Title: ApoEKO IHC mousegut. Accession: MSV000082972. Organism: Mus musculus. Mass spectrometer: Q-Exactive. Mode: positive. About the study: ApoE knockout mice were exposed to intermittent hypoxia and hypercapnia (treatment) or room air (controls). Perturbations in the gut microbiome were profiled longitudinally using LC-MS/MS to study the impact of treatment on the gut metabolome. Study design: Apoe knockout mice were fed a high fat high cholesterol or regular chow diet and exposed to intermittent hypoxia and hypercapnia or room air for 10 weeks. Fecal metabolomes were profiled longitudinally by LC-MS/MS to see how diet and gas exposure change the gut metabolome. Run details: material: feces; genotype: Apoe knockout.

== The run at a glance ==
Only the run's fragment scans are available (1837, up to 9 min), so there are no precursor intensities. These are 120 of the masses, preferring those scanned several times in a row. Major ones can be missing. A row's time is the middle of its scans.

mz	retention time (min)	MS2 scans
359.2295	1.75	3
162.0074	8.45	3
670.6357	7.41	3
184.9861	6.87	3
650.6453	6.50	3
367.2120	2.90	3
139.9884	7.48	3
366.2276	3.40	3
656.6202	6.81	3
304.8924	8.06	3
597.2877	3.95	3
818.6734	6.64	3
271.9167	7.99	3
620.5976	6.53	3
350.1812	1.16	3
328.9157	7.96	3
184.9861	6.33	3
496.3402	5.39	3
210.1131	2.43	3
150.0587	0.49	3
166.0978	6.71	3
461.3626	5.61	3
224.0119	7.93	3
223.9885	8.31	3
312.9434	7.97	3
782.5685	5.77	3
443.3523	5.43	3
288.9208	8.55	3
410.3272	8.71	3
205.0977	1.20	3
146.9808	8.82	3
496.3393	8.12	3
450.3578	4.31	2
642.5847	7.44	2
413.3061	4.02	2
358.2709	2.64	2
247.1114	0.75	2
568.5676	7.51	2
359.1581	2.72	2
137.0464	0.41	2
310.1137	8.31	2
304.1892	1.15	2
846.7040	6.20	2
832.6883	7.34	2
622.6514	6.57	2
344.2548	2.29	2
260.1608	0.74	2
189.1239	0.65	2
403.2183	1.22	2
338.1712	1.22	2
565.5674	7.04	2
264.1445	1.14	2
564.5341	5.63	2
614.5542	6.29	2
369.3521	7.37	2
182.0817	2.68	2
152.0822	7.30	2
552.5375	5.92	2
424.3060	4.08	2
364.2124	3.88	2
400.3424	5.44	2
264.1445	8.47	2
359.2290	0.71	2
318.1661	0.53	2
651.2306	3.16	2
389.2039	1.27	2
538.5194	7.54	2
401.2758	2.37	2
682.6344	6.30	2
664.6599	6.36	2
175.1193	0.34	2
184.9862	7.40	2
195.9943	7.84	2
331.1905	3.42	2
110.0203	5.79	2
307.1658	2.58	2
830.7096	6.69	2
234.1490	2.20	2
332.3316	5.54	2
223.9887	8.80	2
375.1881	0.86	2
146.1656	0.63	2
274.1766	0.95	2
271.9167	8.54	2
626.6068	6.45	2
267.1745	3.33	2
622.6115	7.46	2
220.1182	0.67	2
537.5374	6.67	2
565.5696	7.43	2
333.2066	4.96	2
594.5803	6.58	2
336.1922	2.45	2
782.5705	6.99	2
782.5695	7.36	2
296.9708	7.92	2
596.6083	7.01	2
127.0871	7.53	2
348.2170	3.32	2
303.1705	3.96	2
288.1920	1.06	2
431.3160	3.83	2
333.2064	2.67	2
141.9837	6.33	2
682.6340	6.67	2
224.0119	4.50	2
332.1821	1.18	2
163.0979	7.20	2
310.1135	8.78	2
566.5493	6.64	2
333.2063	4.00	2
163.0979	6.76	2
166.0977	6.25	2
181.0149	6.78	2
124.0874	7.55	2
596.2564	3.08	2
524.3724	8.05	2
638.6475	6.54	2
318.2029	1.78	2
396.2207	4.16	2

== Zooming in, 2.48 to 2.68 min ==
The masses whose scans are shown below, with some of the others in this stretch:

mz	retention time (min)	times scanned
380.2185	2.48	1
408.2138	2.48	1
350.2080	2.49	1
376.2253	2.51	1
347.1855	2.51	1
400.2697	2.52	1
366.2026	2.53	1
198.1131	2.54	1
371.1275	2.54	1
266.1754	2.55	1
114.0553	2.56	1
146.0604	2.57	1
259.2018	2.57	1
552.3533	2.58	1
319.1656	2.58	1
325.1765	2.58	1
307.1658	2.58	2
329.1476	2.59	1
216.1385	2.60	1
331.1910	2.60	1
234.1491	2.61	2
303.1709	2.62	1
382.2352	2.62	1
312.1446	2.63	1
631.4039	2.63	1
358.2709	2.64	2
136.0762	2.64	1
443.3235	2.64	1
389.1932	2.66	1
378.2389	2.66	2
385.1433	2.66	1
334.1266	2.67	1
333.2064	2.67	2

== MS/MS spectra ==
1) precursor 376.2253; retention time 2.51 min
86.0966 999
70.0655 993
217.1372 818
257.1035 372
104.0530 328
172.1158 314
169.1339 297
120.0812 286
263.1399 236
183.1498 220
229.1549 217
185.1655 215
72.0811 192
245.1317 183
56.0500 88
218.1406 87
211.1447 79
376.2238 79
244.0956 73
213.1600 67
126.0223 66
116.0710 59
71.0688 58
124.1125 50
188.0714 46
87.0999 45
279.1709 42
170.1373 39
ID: C20H30N3O4+; most likely C20H29N3O4 as [M+H]+. No structure assigned.
Peak formulas, by exact mass: 376.2238: C20H30N3O4+ precursor; 279.1709: C15H23N2O3+ loss of C5H7NO; 263.1399: C14H19N2O3+; 229.1549: C11H21N2O3+; 213.1600: C11H21N2O2+; 211.1447: C11H19N2O2+; 188.0714: C11H10NO2+; 185.1655: C10H21N2O+; 183.1498: C10H19N2O+; 169.1339: C9H17N2O+; 124.1125: C8H14N+; 120.0812: C8H10N+; 116.0710: C5H10NO2+; 86.0966: C5H12N+; 72.0811: C4H10N+; 70.0655: C4H8N+; 56.0500: C3H6N+

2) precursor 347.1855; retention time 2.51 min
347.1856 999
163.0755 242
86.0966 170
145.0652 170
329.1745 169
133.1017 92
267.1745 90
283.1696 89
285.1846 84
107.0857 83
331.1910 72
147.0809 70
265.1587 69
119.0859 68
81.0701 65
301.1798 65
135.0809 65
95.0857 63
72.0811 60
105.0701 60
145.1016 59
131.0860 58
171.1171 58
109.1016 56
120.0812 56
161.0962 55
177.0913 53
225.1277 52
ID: Precursor loses H2O to 329.1745, CH2O2 to 301.1798, CH2O2 + H2O to 283.1696. Small ions: 171.1171 C13H15+, 145.1016 C11H13+, 135.0809 C9H11O+, 133.1017 C10H13+, 131.0860 C10H11+, 120.0812 C8H10N+, 119.0859 C9H11+, 109.1016 C8H13+, 107.0857 C8H11+, 105.0701 C8H9+, 95.0857 C7H11+, 86.0966 C5H12N+, 81.0701 C6H9+, 72.0811 C4H10N+.

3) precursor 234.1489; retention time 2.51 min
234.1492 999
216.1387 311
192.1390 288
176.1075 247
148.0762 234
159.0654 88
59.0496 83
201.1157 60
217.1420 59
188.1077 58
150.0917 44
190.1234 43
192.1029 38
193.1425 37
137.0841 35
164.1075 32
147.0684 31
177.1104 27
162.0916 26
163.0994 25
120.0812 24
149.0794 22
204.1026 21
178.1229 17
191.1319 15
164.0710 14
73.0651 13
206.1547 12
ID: The ion is C14H20NO2+.
Peak formulas, by exact mass: 234.1492: C14H20NO2+ precursor; 216.1387: C14H18NO+ loss of H2O; 206.1547: C13H20NO+ loss of CO; 204.1026: C12H14NO2+ loss of C2H6; 201.1157: C13H15NO+•; 192.1390: C12H18NO+ loss of C2H2O; 192.1029: C11H14NO2+ loss of C3H6; 190.1234: C12H16NO+ loss of C2H4O; 188.1077: C12H14NO+ loss of C2H6O; 178.1229: C11H16NO+ loss of C3H4O; 176.1075: C11H14NO+ loss of C3H6O; 164.1075: C10H14NO+ loss of C4H6O; 164.0710: C9H10NO2+ loss of C5H10; 162.0916: C10H12NO+ loss of C4H8O; 150.0917: C9H12NO+ loss of C5H8O; 148.0762: C9H10NO+ loss of C5H10O; 137.0841: C8H11NO+•; 120.0812: C8H10N+; 73.0651: C4H9O+; 59.0496: C3H7O+

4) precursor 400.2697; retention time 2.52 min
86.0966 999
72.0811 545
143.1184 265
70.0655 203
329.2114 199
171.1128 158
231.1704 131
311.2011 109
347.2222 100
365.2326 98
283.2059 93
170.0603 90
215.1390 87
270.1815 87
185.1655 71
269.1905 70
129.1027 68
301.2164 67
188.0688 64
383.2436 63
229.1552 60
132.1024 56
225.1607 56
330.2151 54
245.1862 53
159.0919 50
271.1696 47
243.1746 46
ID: Small ions: 143.1184 C7H15N2O+, 132.1024 C6H14NO2+, 129.1027 C6H13N2O+, 86.0966 C5H12N+, 72.0811 C4H10N+, 70.0655 C4H8N+.

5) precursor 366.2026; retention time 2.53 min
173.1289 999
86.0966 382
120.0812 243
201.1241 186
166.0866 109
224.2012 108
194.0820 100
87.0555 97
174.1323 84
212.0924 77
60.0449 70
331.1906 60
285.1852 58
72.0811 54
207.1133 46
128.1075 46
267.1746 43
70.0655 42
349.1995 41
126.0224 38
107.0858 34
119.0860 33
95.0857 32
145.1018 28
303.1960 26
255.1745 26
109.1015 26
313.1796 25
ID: Tentatively Ser-Leu-Phe, CC(C)CC(NC(=O)C(N)CO)C(=O)NC(Cc1ccccc1)C(=O)O or a related isomer (C18H27N3O5, [M+H]+). Class: Polypeptides.
Chance of each structure for C18H27N3O5 [M+H]+: Ser-Leu-Phe, CC(C)CC(NC(=O)C(N)CO)C(=O)NC(Cc1ccccc1)C(=O)O, p=26%; Ser-Ile-Phe, CCC(C)C(NC(=O)C(N)CO)C(=O)NC(Cc1ccccc1)C(=O)O, p=7%; none of these, p=67%
Peak formulas, by exact mass: 224.2012: C14H26NO+; 212.0924: C10H14NO4+; 207.1133: C11H15N2O2+; 201.1241: C9H17N2O3+; 194.0820: C10H12NO3+; 173.1289: C8H17N2O2+; 166.0866: C9H12NO2+; 128.1075: C7H14NO+; 120.0812: C8H10N+; 87.0555: C3H7N2O+; 86.0966: C5H12N+; 72.0811: C4H10N+; 70.0655: C4H8N+; 60.0449: C2H6NO+

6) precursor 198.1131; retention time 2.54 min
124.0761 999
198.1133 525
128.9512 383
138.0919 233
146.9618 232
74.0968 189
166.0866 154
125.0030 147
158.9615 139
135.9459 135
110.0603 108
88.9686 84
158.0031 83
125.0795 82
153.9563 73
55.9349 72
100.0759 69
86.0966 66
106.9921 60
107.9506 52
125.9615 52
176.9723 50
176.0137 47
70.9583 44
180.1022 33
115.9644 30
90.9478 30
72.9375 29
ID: C10H16NO3+; most likely C10H15NO3 as [M+H]+. No structure assigned.
Chance of each structure for C10H15NO3 [M+H]+: 2-Carbomethoxytropinone, COC(=O)C1C(=O)CC2CCC1N2C, p=8%; (4-ethyl-1-methyl-5-oxo-2H-pyrrol-2-yl) propanoate, CCC(=O)OC1C=C(CC)C(=O)N1C, p=3%; none of these, p=89%
Peak formulas, by exact mass: 198.1133: C10H16NO3+ precursor; 166.0866: C9H12NO2+ loss of CH4O; 138.0919: C8H12NO+ loss of C2H4O2; 124.0761: C7H10NO+ loss of C3H6O2; 110.0603: C6H8NO+ loss of C4H8O2; 100.0759: C5H10NO+ loss of C5H6O2; 86.0966: C5H12N+; 74.0968: C4H12N+

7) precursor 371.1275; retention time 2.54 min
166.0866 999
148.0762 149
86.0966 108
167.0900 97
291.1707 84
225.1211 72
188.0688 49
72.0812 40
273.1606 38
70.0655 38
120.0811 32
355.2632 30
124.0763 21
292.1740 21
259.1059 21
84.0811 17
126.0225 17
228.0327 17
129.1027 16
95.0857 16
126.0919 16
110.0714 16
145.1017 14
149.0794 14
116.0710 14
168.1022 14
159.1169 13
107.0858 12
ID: Small ions: 86.0966 C5H12N+. Tentative formulas, best first: C16H23N2O6S+ 0.47.

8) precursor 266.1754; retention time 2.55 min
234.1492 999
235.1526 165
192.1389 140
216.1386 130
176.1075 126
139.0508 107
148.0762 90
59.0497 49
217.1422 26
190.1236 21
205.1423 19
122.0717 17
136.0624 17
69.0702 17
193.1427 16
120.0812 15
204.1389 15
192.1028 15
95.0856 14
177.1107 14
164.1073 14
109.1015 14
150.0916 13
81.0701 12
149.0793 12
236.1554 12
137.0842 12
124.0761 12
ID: C15H24NO3+; most likely C15H23NO3 as [M+H]+. No structure assigned.
Peak formulas, by exact mass: 234.1492: C14H20NO2+ loss of CH4O; 216.1386: C14H18NO+; 192.1389: C12H18NO+ loss of C3H6O2; 176.1075: C11H14NO+ loss of C4H10O2; 148.0762: C9H10NO+; 59.0497: C3H7O+

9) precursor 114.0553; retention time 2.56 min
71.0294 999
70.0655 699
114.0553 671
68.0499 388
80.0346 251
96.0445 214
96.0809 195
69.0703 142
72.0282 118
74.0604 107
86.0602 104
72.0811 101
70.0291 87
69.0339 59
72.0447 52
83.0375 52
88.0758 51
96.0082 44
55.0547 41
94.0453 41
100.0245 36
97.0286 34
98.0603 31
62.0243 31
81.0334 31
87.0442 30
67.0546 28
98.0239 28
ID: The ion is C5H8NO2+. May be an in-source fragment.

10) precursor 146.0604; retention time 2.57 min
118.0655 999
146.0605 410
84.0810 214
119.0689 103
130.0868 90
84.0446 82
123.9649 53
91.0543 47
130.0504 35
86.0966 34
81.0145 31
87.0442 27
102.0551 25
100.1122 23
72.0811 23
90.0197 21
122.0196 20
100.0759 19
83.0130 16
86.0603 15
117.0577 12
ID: The ion is C9H8NO+. Class: Indoles and derivatives.
Peak formulas, by exact mass: 146.0605: C9H8NO+ precursor; 118.0655: C8H8N+ loss of CO; 91.0543: C7H7+ loss of C2HNO

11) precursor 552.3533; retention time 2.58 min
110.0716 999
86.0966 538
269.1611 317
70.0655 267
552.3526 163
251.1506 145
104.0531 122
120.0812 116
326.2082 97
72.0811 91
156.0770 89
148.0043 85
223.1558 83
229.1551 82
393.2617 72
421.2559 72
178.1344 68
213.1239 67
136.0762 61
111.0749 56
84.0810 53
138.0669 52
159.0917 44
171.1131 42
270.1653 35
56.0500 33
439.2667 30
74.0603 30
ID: Ion formula probably C26H46N7O6+.
Peak formulas, by exact mass: 552.3526: C26H46N7O6+ precursor; 421.2559: C20H33N6O4+; 393.2617: C19H33N6O3+; 326.2082: C16H28N3O4+; 269.1611: C12H21N4O3+; 229.1551: C11H21N2O3+; 223.1558: C11H19N4O+; 213.1239: C10H17N2O3+; 178.1344: C10H16N3+; 171.1131: C8H15N2O2+; 159.0917: C10H11N2+; 156.0770: C6H10N3O2+; 138.0669: C6H8N3O+; 136.0762: C8H10NO+; 120.0812: C8H10N+; 110.0716: C5H8N3+; 86.0966: C5H12N+; 84.0810: C5H10N+; 72.0811: C4H10N+; 70.0655: C4H8N+

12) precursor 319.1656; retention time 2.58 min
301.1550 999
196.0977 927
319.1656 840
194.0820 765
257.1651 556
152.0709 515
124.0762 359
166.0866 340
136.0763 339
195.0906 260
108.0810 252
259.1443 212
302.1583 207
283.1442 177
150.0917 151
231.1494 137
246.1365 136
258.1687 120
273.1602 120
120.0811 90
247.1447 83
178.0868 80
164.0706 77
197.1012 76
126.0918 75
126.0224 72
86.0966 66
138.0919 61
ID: C17H23N2O4+; most likely C17H22N2O4 as [M+H]+. No structure assigned.
Peak formulas, by exact mass: 319.1656: C17H23N2O4+ precursor; 301.1550: C17H21N2O3+ loss of H2O; 283.1442: C17H19N2O2+ loss of 2 H2O; 273.1602: C16H21N2O2+ loss of CH2O2; 259.1443: C15H19N2O2+ loss of C2H4O2; 257.1651: C16H21N2O+ loss of CH2O3; 247.1447: C14H19N2O2+ loss of C3H4O2; 246.1365: C14H18N2O2+•; 231.1494: C14H19N2O+ loss of C3H4O3; 196.0977: C10H14NO3+; 194.0820: C10H12NO3+; 178.0868: C10H12NO2+; 166.0866: C9H12NO2+; 164.0706: C9H10NO2+; 152.0709: C8H10NO2+; 150.0917: C9H12NO+; 138.0919: C8H12NO+; 136.0763: C8H10NO+; 126.0918: C7H12NO+; 124.0762: C7H10NO+; 120.0811: C8H10N+; 108.0810: C7H10N+; 86.0966: C5H12N+

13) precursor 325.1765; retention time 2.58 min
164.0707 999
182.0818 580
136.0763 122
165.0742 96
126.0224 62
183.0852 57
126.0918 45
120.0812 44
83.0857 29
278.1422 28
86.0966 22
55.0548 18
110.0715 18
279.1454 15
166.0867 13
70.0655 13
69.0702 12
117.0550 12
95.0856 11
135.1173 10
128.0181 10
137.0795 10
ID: Ion formula probably C16H25N2O5+. The call may need more than this one scan.
Peak formulas, by exact mass: 182.0818: C9H12NO3+; 164.0707: C9H10NO2+; 136.0763: C8H10NO+; 126.0918: C7H12NO+; 120.0812: C8H10N+

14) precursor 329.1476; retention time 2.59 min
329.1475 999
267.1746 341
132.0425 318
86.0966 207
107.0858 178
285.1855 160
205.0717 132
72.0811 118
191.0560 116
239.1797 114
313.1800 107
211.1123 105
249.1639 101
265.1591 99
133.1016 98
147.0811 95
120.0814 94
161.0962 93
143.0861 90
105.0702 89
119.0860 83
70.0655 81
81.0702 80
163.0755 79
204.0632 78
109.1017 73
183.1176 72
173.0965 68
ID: Small ions: 143.0861 C11H11+, 133.1016 C10H13+, 120.0814 C8H10N+, 119.0860 C9H11+, 109.1017 C8H13+, 107.0858 C8H11+, 105.0702 C8H9+, 86.0966 C5H12N+, 81.0702 C6H9+, 72.0811 C4H10N+, 70.0655 C4H8N+.

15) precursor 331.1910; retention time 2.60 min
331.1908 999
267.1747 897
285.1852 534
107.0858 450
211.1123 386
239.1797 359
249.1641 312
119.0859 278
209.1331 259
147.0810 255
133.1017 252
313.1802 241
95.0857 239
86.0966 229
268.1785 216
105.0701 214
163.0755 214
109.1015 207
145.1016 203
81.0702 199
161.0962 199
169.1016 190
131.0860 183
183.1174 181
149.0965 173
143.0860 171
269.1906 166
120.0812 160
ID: Precursor loses H2O to 313.1802, CH2O2 to 285.1852, CH2O2 + H2O to 267.1747. Small ions: 169.1016 C13H13+, 149.0965 C10H13O+, 145.1016 C11H13+, 143.0860 C11H11+, 133.1017 C10H13+, 131.0860 C10H11+, 120.0812 C8H10N+, 119.0859 C9H11+, 109.1015 C8H13+, 107.0858 C8H11+, 105.0701 C8H9+, 95.0857 C7H11+, 86.0966 C5H12N+, 81.0702 C6H9+.

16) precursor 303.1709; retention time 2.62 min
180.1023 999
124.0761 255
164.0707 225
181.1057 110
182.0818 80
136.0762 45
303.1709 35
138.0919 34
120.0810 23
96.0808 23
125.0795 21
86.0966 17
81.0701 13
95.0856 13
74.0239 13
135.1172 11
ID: Ion formula probably C17H23N2O3+.
Peak formulas, by exact mass: 303.1709: C17H23N2O3+ precursor; 182.0818: C9H12NO3+; 180.1023: C10H14NO2+; 164.0707: C9H10NO2+; 136.0762: C8H10NO+; 124.0761: C7H10NO+

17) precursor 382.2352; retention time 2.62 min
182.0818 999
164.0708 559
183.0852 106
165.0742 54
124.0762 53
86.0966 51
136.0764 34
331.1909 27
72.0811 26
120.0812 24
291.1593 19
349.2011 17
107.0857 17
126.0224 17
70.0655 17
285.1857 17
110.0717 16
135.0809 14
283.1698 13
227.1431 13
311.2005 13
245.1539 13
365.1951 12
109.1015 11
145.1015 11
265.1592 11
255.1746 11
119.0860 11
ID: Small ions: 124.0762 C7H10NO+, 86.0966 C5H12N+.

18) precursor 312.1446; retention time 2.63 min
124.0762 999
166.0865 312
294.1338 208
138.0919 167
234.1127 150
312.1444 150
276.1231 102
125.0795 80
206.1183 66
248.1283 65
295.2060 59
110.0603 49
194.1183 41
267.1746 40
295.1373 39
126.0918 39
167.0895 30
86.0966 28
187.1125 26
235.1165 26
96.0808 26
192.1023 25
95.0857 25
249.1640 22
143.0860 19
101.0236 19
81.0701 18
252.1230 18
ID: C15H22NO6+; most likely C15H21NO6 as [M+H]+. No structure assigned.
Chance of each structure for C15H21NO6 [M+H]+: Domoic acid, CC(=CC=CC(C)C(=O)O)C1CNC(C(=O)O)C1CC(=O)O, p=14%; none of these, p=86%
Peak formulas, by exact mass: 312.1444: C15H22NO6+ precursor; 294.1338: C15H20NO5+ loss of H2O; 276.1231: C15H18NO4+ loss of 2 H2O; 248.1283: C14H18NO3+ loss of CH2O2 + H2O; 234.1127: C13H16NO3+ loss of C2H6O3; 206.1183: C12H16NO2+; 194.1183: C11H16NO2+; 166.0865: C9H12NO2+; 138.0919: C8H12NO+; 124.0762: C7H10NO+; 110.0603: C6H8NO+

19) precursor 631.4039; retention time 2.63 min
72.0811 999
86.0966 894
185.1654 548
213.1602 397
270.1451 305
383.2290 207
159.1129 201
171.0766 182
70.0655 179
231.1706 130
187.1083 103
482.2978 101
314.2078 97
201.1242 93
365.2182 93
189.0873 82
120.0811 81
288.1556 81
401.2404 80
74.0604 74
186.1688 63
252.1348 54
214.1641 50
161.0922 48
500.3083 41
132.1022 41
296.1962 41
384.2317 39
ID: Tentatively CC(C)CC(N)C(=O)NC(C(=O)NC(C(=O)NC(C(=O)NC(CO)C(=O)NC(CC(C)C)C(=O)O)C(C)C)C(C)O)C(C)C or a related isomer (C29H54N6O9, [M+H]+).
Peak formulas, by exact mass: 500.3083: C23H42N5O7+; 482.2978: C23H40N5O6+; 401.2404: C18H33N4O6+; 314.2078: C15H28N3O4+; 288.1556: C12H22N3O5+; 270.1451: C12H20N3O4+; 252.1348: C12H18N3O3+; 231.1706: C11H23N2O3+; 213.1602: C11H21N2O2+; 201.1242: C9H17N2O3+; 189.0873: C7H13N2O4+; 187.1083: C8H15N2O3+; 185.1654: C10H21N2O+; 171.0766: C7H11N2O3+; 161.0922: C6H13N2O3+; 159.1129: C7H15N2O2+; 132.1022: C6H14NO2+; 120.0811: C8H10N+; 86.0966: C5H12N+; 74.0604: C3H8NO+; 72.0811: C4H10N+; 70.0655: C4H8N+

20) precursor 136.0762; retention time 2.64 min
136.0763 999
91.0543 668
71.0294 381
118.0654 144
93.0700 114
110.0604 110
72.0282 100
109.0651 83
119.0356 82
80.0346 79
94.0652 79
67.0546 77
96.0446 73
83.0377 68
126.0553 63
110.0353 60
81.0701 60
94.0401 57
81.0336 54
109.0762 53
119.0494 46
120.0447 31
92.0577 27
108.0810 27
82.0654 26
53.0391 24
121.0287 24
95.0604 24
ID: The ion is C8H10NO+.
Peak formulas, by exact mass: 136.0763: C8H10NO+ precursor; 120.0447: C7H6NO+ loss of CH4; 119.0494: C8H7O+ loss of NH3; 118.0654: C8H8N+ loss of H2O; 110.0604: C6H8NO+ loss of C2H2; 109.0651: C7H9O+ loss of HCN; 108.0810: C7H10N+ loss of CO; 96.0446: C5H6NO+ loss of C3H4; 94.0652: C6H8N+ loss of C2H2O; 93.0700: C7H9+ loss of HNCO; 91.0543: C7H7+ loss of CH3NO; 81.0701: C6H9+ loss of C2HNO; 81.0336: C5H5O+ loss of C3H5N; 67.0546: C5H7+ loss of C3H3NO

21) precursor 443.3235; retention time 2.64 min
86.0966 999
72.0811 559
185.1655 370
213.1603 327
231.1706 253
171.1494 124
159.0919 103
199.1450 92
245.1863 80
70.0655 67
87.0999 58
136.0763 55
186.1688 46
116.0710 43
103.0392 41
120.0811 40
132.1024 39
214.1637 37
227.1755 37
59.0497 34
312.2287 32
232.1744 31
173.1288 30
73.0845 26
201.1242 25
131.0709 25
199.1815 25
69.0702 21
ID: C22H43N4O5+; most likely C22H42N4O5 as [M+H]+. No structure assigned. Class: Polypeptides.
Peak formulas, by exact mass: 245.1863: C12H25N2O3+; 231.1706: C11H23N2O3+; 213.1603: C11H21N2O2+; 199.1450: C10H19N2O2+; 185.1655: C10H21N2O+; 171.1494: C9H19N2O+; 159.0919: C10H11N2+; 136.0763: C8H10NO+; 116.0710: C5H10NO2+; 103.0392: C4H7O3+; 86.0966: C5H12N+; 72.0811: C4H10N+; 70.0655: C4H8N+

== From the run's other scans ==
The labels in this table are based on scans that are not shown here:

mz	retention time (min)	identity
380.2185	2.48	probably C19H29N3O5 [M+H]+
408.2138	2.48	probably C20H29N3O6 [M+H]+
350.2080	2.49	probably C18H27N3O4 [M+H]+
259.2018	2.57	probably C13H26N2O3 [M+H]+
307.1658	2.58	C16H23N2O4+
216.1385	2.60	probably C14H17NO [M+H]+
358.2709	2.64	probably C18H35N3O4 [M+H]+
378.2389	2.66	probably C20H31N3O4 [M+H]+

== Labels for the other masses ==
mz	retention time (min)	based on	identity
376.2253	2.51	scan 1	probably C20H29N3O4 [M+H]+
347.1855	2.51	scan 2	unassigned
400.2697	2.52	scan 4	unassigned
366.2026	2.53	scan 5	tentatively Ser-Leu-Phe or an isomer, C18H27N3O5 [M+H]+
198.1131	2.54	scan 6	probably C10H15NO3 [M+H]+
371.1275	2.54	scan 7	unassigned
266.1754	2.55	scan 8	probably C15H23NO3 [M+H]+
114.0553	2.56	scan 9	probably C5H8NO2+
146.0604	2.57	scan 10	C9H8NO+
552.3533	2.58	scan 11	tentatively C26H46N7O6+
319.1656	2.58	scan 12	probably C17H22N2O4 [M+H]+
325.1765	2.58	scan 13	tentatively C16H25N2O5+
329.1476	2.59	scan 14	unassigned
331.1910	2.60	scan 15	unassigned
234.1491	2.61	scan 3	C14H20NO2+
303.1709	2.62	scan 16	tentatively C17H23N2O3+
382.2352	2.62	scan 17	unassigned
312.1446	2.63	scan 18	probably C15H21NO6 [M+H]+
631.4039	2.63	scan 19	tentatively CC(C)CC(N)C(=O)NC(C(=O)NC(C(=O)NC(C(=O)NC(CO)C(=O)NC(CC(C)C)C(=O)O)C(C)C)C(C)O)C(C)C or an isomer, C29H54N6O9 [M+H]+
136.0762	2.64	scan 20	C8H10NO+
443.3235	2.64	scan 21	probably C22H42N4O5 [M+H]+
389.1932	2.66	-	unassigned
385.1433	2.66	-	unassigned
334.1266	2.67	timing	probably [M+Na]+ of the molecule that gives 312.1446 (C15H21NO6)
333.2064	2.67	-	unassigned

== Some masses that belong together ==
- At 2.63 min, 2 masses probably come from one molecule, C15H21NO6: 312.1446 [M+H]+ and 334.1266 [M+Na]+.